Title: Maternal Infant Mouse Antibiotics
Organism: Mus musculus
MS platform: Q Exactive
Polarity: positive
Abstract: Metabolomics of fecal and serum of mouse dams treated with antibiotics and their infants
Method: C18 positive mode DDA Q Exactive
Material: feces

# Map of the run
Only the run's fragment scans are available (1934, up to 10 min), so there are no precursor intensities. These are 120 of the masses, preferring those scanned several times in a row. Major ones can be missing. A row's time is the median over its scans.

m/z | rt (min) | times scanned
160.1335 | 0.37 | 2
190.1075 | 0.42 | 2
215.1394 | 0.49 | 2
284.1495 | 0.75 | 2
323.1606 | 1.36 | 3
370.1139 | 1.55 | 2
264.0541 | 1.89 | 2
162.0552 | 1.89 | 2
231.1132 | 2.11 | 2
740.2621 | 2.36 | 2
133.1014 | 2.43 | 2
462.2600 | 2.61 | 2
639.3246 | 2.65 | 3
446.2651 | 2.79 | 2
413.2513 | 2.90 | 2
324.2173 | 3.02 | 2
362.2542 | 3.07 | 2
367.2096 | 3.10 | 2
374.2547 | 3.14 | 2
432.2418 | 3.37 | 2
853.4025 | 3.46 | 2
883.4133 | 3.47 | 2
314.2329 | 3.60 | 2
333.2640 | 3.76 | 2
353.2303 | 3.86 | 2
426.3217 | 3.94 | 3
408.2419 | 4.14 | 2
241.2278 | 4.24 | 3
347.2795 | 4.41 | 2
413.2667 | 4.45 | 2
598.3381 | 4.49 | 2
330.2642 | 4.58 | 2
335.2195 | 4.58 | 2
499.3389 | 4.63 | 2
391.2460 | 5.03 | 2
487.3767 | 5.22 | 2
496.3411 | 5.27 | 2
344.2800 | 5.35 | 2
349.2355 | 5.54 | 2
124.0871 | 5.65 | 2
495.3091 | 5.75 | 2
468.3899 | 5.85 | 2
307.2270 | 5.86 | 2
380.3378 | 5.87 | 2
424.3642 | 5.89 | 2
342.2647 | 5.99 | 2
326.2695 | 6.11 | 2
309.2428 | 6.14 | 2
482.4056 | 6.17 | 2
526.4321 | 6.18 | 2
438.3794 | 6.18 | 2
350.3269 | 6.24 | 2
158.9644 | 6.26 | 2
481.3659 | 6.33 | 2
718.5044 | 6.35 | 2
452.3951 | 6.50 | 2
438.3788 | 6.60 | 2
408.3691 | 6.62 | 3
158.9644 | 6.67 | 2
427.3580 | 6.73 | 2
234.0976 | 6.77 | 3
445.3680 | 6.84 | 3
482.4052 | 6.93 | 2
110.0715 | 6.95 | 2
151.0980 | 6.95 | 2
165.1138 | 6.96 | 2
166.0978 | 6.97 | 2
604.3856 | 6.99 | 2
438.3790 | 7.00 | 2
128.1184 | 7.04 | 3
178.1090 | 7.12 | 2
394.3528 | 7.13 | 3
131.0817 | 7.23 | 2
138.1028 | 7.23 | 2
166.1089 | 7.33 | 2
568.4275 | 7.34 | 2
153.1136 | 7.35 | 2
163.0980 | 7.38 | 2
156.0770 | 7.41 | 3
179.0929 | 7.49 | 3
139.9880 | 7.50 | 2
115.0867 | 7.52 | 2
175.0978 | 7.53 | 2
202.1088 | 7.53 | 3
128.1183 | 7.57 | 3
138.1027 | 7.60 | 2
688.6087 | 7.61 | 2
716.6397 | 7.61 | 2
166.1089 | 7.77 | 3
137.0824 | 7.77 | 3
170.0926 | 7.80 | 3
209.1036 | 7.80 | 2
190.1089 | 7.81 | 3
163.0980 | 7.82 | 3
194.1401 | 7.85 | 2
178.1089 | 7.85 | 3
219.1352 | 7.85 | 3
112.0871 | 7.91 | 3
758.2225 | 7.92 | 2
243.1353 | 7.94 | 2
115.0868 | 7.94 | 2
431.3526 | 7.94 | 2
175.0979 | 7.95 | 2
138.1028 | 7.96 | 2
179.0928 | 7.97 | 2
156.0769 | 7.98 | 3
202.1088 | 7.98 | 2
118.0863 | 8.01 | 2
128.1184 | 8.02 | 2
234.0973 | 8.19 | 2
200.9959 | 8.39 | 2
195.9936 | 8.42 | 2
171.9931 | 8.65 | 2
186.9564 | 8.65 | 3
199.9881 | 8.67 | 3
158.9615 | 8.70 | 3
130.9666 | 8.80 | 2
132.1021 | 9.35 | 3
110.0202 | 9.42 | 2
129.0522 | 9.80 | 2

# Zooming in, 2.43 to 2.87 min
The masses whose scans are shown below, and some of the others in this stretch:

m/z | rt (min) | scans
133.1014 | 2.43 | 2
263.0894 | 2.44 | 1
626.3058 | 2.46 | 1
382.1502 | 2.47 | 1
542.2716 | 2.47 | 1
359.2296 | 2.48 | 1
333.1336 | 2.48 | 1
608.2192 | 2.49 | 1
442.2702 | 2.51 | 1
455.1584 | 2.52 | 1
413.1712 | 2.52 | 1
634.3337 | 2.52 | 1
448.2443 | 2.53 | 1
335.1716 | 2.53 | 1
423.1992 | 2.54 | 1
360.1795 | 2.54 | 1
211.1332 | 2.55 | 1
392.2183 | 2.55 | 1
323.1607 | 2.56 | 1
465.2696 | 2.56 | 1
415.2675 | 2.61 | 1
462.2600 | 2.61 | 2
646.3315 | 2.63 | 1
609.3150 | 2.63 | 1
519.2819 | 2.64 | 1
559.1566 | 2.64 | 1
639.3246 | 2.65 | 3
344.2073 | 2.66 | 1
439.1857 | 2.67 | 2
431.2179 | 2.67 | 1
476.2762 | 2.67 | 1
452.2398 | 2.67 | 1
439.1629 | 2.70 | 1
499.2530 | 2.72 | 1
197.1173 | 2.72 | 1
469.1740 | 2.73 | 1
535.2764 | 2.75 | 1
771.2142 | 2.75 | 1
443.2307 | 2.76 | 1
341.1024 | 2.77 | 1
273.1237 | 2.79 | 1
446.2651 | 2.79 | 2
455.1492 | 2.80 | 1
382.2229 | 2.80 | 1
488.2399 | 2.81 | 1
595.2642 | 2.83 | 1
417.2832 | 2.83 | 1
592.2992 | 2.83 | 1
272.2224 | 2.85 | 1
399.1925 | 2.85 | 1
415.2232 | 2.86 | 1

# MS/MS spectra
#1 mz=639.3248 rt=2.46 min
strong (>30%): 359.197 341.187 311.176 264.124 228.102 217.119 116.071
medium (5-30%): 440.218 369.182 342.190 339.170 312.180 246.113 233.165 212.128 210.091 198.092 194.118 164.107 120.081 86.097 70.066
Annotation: Ion C30H47N4O11+, likely [M+H]+ of C30H46N4O11; structure open. Confidence 0.90.
Structure candidates for C30H46N4O11 [M+H]+, most likely first: CC(C)CC(NC(=O)C(Cc1ccccc1)NCC(=O)C(O)C(O)C(O)CO)C(=O)NC(C(=O)N1CCCC1C(=O)O)C(C)O (in silico), p=0.11; not listed, p=0.89
Peak assignments: 70.066: C4H8N+; 86.097: C5H12N+; 116.071: C5H10NO2+; 120.081: C8H10N+; 164.107: C10H14NO+; 194.118: C11H16NO2+; 198.092: C13H12NO+; 210.091: C14H12NO+; 212.128: C11H18NO3+; 217.119: C9H17N2O4+; 228.102: C14H14NO2+; 233.165: C14H21N2O+; 246.113: C14H16NO3+; 264.124: C14H18NO4+; 311.176: C19H23N2O2+; 339.170: C20H23N2O3+; 341.187: C20H25N2O3+; 359.197: C20H27N2O4+; 369.182: C21H25N2O4+

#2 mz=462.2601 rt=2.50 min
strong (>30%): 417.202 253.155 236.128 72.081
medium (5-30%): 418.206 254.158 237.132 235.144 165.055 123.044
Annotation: Tentative composition C24H36N3O6+. Confidence 0.63.
Peak assignments: 72.081: C4H10N+; 123.044: C7H7O2+; 165.055: C9H9O3+; 235.144: C13H19N2O2+; 236.128: C13H18NO3+; 253.155: C13H21N2O3+; 417.202: C22H29N2O6+

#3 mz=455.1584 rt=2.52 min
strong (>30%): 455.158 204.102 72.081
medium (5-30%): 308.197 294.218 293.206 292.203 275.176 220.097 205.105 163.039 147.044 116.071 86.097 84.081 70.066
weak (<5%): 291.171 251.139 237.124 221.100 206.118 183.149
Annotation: By mass alone: 116.071 C5H10NO2+, 86.097 C5H12N+, 84.081 C5H10N+, 72.081 C4H10N+, 70.066 C4H8N+. Formula: undetermined. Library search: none.

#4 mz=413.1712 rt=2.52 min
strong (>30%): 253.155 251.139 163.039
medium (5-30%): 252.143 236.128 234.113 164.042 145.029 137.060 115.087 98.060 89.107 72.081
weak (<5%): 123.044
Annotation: [M+H]+ of C22H24N2O6; best candidate, uncertain: Dicaffeoylputrescine, O=C(C=Cc1ccc(O)c(O)c1)NCCCCNC(=O)C=Cc1ccc(O)c(O)c1. Confidence 0.63. Class: Cinnamic acids and derivatives.
Structure candidates for C22H24N2O6 [M+H]+, most likely first: Dicaffeoylputrescine, O=C(C=Cc1ccc(O)c(O)c1)NCCCCNC(=O)C=Cc1ccc(O)c(O)c1, p=0.63; not listed, p=0.37
Peak assignments: 72.081: C4H10N+; 89.107: C4H13N2+; 98.060: C5H8NO+; 115.087: C5H11N2O+; 123.044: C7H7O2+; 137.060: C8H9O2+; 145.029: C9H5O2+; 163.039: C9H7O3+; 234.113: C13H16NO3+; 236.128: C13H18NO3+; 251.139: C13H19N2O3+

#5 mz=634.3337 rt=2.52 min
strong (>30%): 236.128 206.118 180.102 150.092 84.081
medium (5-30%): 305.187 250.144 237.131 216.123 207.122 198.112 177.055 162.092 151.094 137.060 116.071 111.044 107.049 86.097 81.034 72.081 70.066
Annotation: By mass alone: 150.092 C9H12NO+, 137.060 C8H9O2+, 116.071 C5H10NO2+, 111.044 C6H7O2+, 107.049 C7H7O+, 86.097 C5H12N+, 84.081 C5H10N+, 81.034 C5H5O+, 72.081 C4H10N+, 70.066 C4H8N+. Ranked ion formulas (unconfirmed): C32H48N3O10+ 0.25. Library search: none.

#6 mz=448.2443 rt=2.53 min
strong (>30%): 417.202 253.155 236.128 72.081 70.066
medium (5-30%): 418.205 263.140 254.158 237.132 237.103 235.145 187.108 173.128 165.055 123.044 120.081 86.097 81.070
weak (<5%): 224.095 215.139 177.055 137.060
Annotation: Tentative composition C23H34N3O6+. Confidence 0.63.
Peak assignments: 70.066: C4H8N+; 72.081: C4H10N+; 81.070: C6H9+; 86.097: C5H12N+; 120.081: C8H10N+; 123.044: C7H7O2+; 137.060: C8H9O2+; 165.055: C9H9O3+; 173.128: C8H17N2O2+; 177.055: C10H9O3+; 187.108: C8H15N2O3+; 215.139: C10H19N2O3+; 235.145: C13H19N2O2+; 236.128: C13H18NO3+; 237.103: C15H13N2O+; 253.155: C13H21N2O3+; 263.140: C14H19N2O3+; 417.202: C22H29N2O6+

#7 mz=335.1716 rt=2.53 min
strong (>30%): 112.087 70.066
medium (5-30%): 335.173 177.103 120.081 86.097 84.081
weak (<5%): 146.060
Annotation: Tentative composition C16H23N4O4+. Confidence 0.66.
Peak assignments: 70.066: C4H8N+; 84.081: C5H10N+; 86.097: C5H12N+; 112.087: C5H10N3+; 120.081: C8H10N+; 146.060: C9H8NO+; 177.103: C10H13N2O+; 335.173: C16H23N4O4+ (precursor)

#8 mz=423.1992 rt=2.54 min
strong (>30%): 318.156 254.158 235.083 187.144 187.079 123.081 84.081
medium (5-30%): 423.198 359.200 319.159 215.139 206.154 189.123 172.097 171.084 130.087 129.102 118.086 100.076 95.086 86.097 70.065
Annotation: Ion C18H35N2O5S2+, likely [M+H]+ of C18H34N2O5S2; structure open. Confidence 0.78. Class: Carboxylic acids and derivatives.
Peak assignments: 70.065: C4H8N+; 84.081: C5H10N+; 86.097: C5H12N+; 95.086: C7H11+; 100.076: C5H10NO+; 118.086: C5H12NO2+; 123.081: C8H11O+; 129.102: C6H13N2O+; 130.087: C6H12NO2+; 171.084: C9H15OS+; 172.097: C8H14NO3+; 187.079: C9H15O2S+; 187.144: C9H19N2O2+; 189.123: C8H17N2O3+; 206.154: C13H20NO+; 215.139: C10H19N2O3+; 235.083: C10H19O2S2+; 254.158: C14H24NOS+; 318.156: C15H28NO2S2+; 359.200: C17H31N2O4S+; 423.198: C18H35N2O5S2+ (precursor)

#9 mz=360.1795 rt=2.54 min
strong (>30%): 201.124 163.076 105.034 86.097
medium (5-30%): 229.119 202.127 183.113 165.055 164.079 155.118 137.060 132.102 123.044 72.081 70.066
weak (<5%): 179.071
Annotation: By mass alone: 155.118 C8H15N2O+, 137.060 C8H9O2+, 132.102 C6H14NO2+, 123.044 C7H7O2+, 86.097 C5H12N+, 72.081 C4H10N+, 70.066 C4H8N+. Formula: undetermined. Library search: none.

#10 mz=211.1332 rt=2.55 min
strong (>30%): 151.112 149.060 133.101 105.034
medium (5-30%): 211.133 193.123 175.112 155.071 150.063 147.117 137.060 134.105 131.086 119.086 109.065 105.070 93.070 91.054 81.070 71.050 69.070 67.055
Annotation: [M+H]+ of C12H18O3; best candidate, uncertain: Jasmonic acid, CCC=CCC1C(=O)CCC1CC(=O)O. Confidence 0.53.
Structure candidates for C12H18O3 [M+H]+, most likely first: Jasmonic acid, CCC=CCC1C(=O)CCC1CC(=O)O, p=0.53; not listed, p=0.47
Peak assignments: 67.055: C5H7+; 69.070: C5H9+; 71.050: C4H7O+; 81.070: C6H9+; 91.054: C7H7+; 93.070: C7H9+; 105.034: C7H5O+; 105.070: C8H9+; 109.065: C7H9O+; 119.086: C9H11+; 131.086: C10H11+; 133.101: C10H13+; 137.060: C8H9O2+; 147.117: C11H15+; 149.060: C9H9O2+; 151.112: C10H15O+; 155.071: C8H11O3+; 175.112: C12H15O+; 193.123: C12H17O2+; 211.133: C12H19O3+ (precursor)

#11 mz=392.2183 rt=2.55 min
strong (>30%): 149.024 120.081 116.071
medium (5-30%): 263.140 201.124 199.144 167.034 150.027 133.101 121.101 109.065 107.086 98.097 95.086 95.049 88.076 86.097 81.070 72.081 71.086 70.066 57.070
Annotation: Tentative composition C20H30N3O5+. Confidence 0.56.
Peak assignments: 57.070: C4H9+; 70.066: C4H8N+; 71.086: C5H11+; 72.081: C4H10N+; 81.070: C6H9+; 86.097: C5H12N+; 88.076: C4H10NO+; 95.049: C6H7O+; 95.086: C7H11+; 98.097: C6H12N+; 107.086: C8H11+; 109.065: C7H9O+; 116.071: C5H10NO2+; 120.081: C8H10N+; 121.101: C9H13+; 133.101: C10H13+; 149.024: C8H5O3+; 167.034: C8H7O4+; 199.144: C10H19N2O2+; 201.124: C9H17N2O3+; 263.140: C14H19N2O3+

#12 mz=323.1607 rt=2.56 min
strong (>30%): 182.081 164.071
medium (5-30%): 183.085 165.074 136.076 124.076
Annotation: Tentative composition C16H23N2O5+. Confidence 0.51.
Peak assignments: 124.076: C7H10NO+; 136.076: C8H10NO+; 164.071: C9H10NO2+; 182.081: C9H12NO3+

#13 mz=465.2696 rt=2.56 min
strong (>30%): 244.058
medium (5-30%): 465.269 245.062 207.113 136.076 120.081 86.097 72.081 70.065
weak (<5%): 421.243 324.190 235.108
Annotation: Ion C21H38N4NaO6+, likely [M+Na]+ of C21H38N4O6; structure open. A better scan would help confirm this. Confidence 0.87.
Peak assignments: 70.065: C4H8N+; 72.081: C4H10N+; 86.097: C5H12N+; 120.081: C8H10N+; 136.076: C8H10NO+; 207.113: C11H15N2O2+; 235.108: C12H15N2O3+; 324.190: C14H27N3NaO4+; 421.243: C19H34N4NaO5+; 465.269: C21H38N4NaO6+ (precursor)

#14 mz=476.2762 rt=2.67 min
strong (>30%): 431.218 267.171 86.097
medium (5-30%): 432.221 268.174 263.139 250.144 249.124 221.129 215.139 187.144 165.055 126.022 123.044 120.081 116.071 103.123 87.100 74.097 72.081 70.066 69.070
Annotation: Tentative composition C25H38N3O6+. A better scan would help confirm this. Confidence 0.78.
Peak assignments: 69.070: C5H9+; 70.066: C4H8N+; 72.081: C4H10N+; 74.097: C4H12N+; 86.097: C5H12N+; 103.123: C5H15N2+; 116.071: C5H10NO2+; 120.081: C8H10N+; 123.044: C7H7O2+; 165.055: C9H9O3+; 187.144: C9H19N2O2+; 215.139: C10H19N2O3+; 221.129: C12H17N2O2+; 249.124: C13H17N2O3+; 250.144: C14H20NO3+; 263.139: C14H19N2O3+; 267.171: C14H23N2O3+; 431.218: C23H31N2O6+

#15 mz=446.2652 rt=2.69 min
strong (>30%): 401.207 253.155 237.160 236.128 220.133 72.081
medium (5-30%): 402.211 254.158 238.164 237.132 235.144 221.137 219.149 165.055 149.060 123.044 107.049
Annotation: Tentative composition C24H36N3O5+. Confidence 0.83.
Peak assignments: 72.081: C4H10N+; 107.049: C7H7O+; 123.044: C7H7O2+; 149.060: C9H9O2+; 165.055: C9H9O3+; 219.149: C13H19N2O+; 220.133: C13H18NO2+; 235.144: C13H19N2O2+; 236.128: C13H18NO3+; 237.160: C13H21N2O2+; 253.155: C13H21N2O3+; 401.207: C22H29N2O5+

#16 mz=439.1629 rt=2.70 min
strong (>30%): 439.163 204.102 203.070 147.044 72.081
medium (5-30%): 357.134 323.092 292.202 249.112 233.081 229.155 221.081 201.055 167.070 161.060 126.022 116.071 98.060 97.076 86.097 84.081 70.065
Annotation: By mass alone: 116.071 C5H10NO2+, 98.060 C5H8NO+, 97.076 C5H9N2+, 86.097 C5H12N+, 84.081 C5H10N+, 72.081 C4H10N+, 70.065 C4H8N+. Formula: undetermined. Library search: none.

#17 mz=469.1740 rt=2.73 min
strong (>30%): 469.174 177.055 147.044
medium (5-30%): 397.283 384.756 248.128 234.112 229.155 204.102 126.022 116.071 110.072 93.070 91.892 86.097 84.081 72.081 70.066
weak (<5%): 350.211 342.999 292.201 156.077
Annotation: By mass alone: 156.077 C6H10N3O2+, 116.071 C5H10NO2+, 110.072 C5H8N3+, 93.070 C7H9+, 86.097 C5H12N+, 84.081 C5H10N+, 72.081 C4H10N+, 70.066 C4H8N+. Formula: undetermined. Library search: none.

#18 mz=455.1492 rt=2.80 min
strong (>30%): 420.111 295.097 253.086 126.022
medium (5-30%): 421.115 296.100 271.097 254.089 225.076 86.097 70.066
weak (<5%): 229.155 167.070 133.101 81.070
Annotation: Mass differences fit H2O + NH3 to 420.111. Ranked ion formulas (unconfirmed): C20H27N2O8S+ 0.64. Top candidate: [M+H]+ of C20H26N2O8S. If C20H27N2O8S+: peaks explained: 420.111 C20H22NO7S+, 229.155 C11H21N2O3+, 225.076 C11H13O5+, 167.070 C9H11O3+, 133.101 C10H13+, 126.022 C2H8NO3S+, 86.097 C5H12N+, 81.070 C6H9+, 70.066 C4H8N+. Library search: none.

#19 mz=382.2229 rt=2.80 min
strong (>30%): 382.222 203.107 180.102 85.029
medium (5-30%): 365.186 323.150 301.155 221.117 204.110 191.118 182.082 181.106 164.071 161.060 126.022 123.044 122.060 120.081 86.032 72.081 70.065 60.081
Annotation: Tentatively the lipid CAR 13:4;O2 (C20H31NO6, [M+H]+). Confidence 0.67.
Peak assignments: 60.081: C3H10N+; 70.065: C4H8N+; 72.081: C4H10N+; 85.029: C4H5O2+; 120.081: C8H10N+; 122.060: C7H8NO+; 123.044: C7H7O2+; 161.060: C10H9O2+; 164.071: C9H10NO2+; 180.102: C10H14NO2+; 182.082: C9H12NO3+; 203.107: C13H15O2+; 221.117: C13H17O3+; 323.150: C17H23O6+; 382.222: C20H32NO6+ (precursor)

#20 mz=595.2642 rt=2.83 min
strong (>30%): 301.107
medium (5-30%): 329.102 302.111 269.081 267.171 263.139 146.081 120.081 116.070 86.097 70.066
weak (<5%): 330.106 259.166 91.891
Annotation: By mass alone: 146.081 C6H12NO3+, 120.081 C8H10N+, 116.070 C5H10NO2+, 86.097 C5H12N+, 70.066 C4H8N+. Formula: undetermined. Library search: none.

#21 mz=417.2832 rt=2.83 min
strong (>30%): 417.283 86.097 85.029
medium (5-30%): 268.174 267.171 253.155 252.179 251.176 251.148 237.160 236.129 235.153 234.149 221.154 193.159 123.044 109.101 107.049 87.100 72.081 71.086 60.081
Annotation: By mass alone: 123.044 C7H7O2+, 109.101 C8H13+, 107.049 C7H7O+, 86.097 C5H12N+, 85.029 C4H5O2+, 72.081 C4H10N+, 71.086 C5H11+, 60.081 C3H10N+. Formula: undetermined. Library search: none.

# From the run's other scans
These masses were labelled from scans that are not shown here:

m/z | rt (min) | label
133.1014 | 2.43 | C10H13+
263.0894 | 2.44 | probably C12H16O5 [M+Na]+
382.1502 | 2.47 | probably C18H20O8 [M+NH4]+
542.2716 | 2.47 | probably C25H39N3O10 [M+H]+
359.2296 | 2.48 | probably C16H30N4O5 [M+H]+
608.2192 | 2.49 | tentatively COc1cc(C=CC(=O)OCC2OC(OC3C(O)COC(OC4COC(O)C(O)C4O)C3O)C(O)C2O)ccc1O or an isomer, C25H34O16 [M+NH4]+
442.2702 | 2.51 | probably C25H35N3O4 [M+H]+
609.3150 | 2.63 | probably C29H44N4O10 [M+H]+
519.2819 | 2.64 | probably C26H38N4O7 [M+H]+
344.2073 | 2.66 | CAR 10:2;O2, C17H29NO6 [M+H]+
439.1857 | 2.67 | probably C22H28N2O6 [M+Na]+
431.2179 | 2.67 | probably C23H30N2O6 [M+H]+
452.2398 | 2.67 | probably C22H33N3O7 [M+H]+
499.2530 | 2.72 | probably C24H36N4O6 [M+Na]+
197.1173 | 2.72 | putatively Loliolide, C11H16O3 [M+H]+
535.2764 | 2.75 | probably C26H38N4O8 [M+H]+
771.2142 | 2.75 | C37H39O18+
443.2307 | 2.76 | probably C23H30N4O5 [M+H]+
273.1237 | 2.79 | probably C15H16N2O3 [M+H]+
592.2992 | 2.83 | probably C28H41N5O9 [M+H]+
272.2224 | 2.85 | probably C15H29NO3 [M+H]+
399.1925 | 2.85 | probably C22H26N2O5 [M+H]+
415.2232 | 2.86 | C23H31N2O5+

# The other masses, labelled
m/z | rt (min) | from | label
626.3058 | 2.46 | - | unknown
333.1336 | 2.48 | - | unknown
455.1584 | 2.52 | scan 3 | unknown
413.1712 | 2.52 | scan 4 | tentatively Dicaffeoylputrescine, C22H24N2O6 [M+H]+
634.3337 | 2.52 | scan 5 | unknown
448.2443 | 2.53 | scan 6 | tentatively C23H34N3O6+
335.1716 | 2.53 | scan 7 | tentatively C16H23N4O4+
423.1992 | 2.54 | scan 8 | probably C18H34N2O5S2 [M+H]+
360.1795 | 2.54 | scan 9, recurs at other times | unknown (perhaps background, or a peak's tail)
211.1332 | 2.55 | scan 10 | tentatively Jasmonic acid, C12H18O3 [M+H]+
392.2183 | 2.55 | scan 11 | tentatively C20H30N3O5+
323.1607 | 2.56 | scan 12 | tentatively C16H23N2O5+
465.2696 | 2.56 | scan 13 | probably C21H38N4O6 [M+Na]+
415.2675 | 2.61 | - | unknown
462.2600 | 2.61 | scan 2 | tentatively C24H36N3O6+
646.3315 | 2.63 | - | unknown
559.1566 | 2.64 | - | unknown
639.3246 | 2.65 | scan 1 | probably C30H46N4O11 [M+H]+
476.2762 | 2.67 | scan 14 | tentatively C25H38N3O6+
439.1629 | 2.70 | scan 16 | unknown
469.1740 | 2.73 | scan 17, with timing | probably [M+K]+ of the molecule that gives 431.2179 (C23H30N2O6)
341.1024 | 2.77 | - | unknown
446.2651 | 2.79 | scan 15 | tentatively C24H36N3O5+
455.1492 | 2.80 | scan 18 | unknown
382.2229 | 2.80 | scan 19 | tentatively CAR 13:4;O2, C20H31NO6 [M+H]+
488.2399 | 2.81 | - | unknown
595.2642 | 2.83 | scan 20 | unknown
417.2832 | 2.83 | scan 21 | unknown

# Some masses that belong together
- At 2.67 min, 2 masses probably come from one molecule, C23H30N2O6: 431.2179 [M+H]+ and 469.1740 [M+K]+.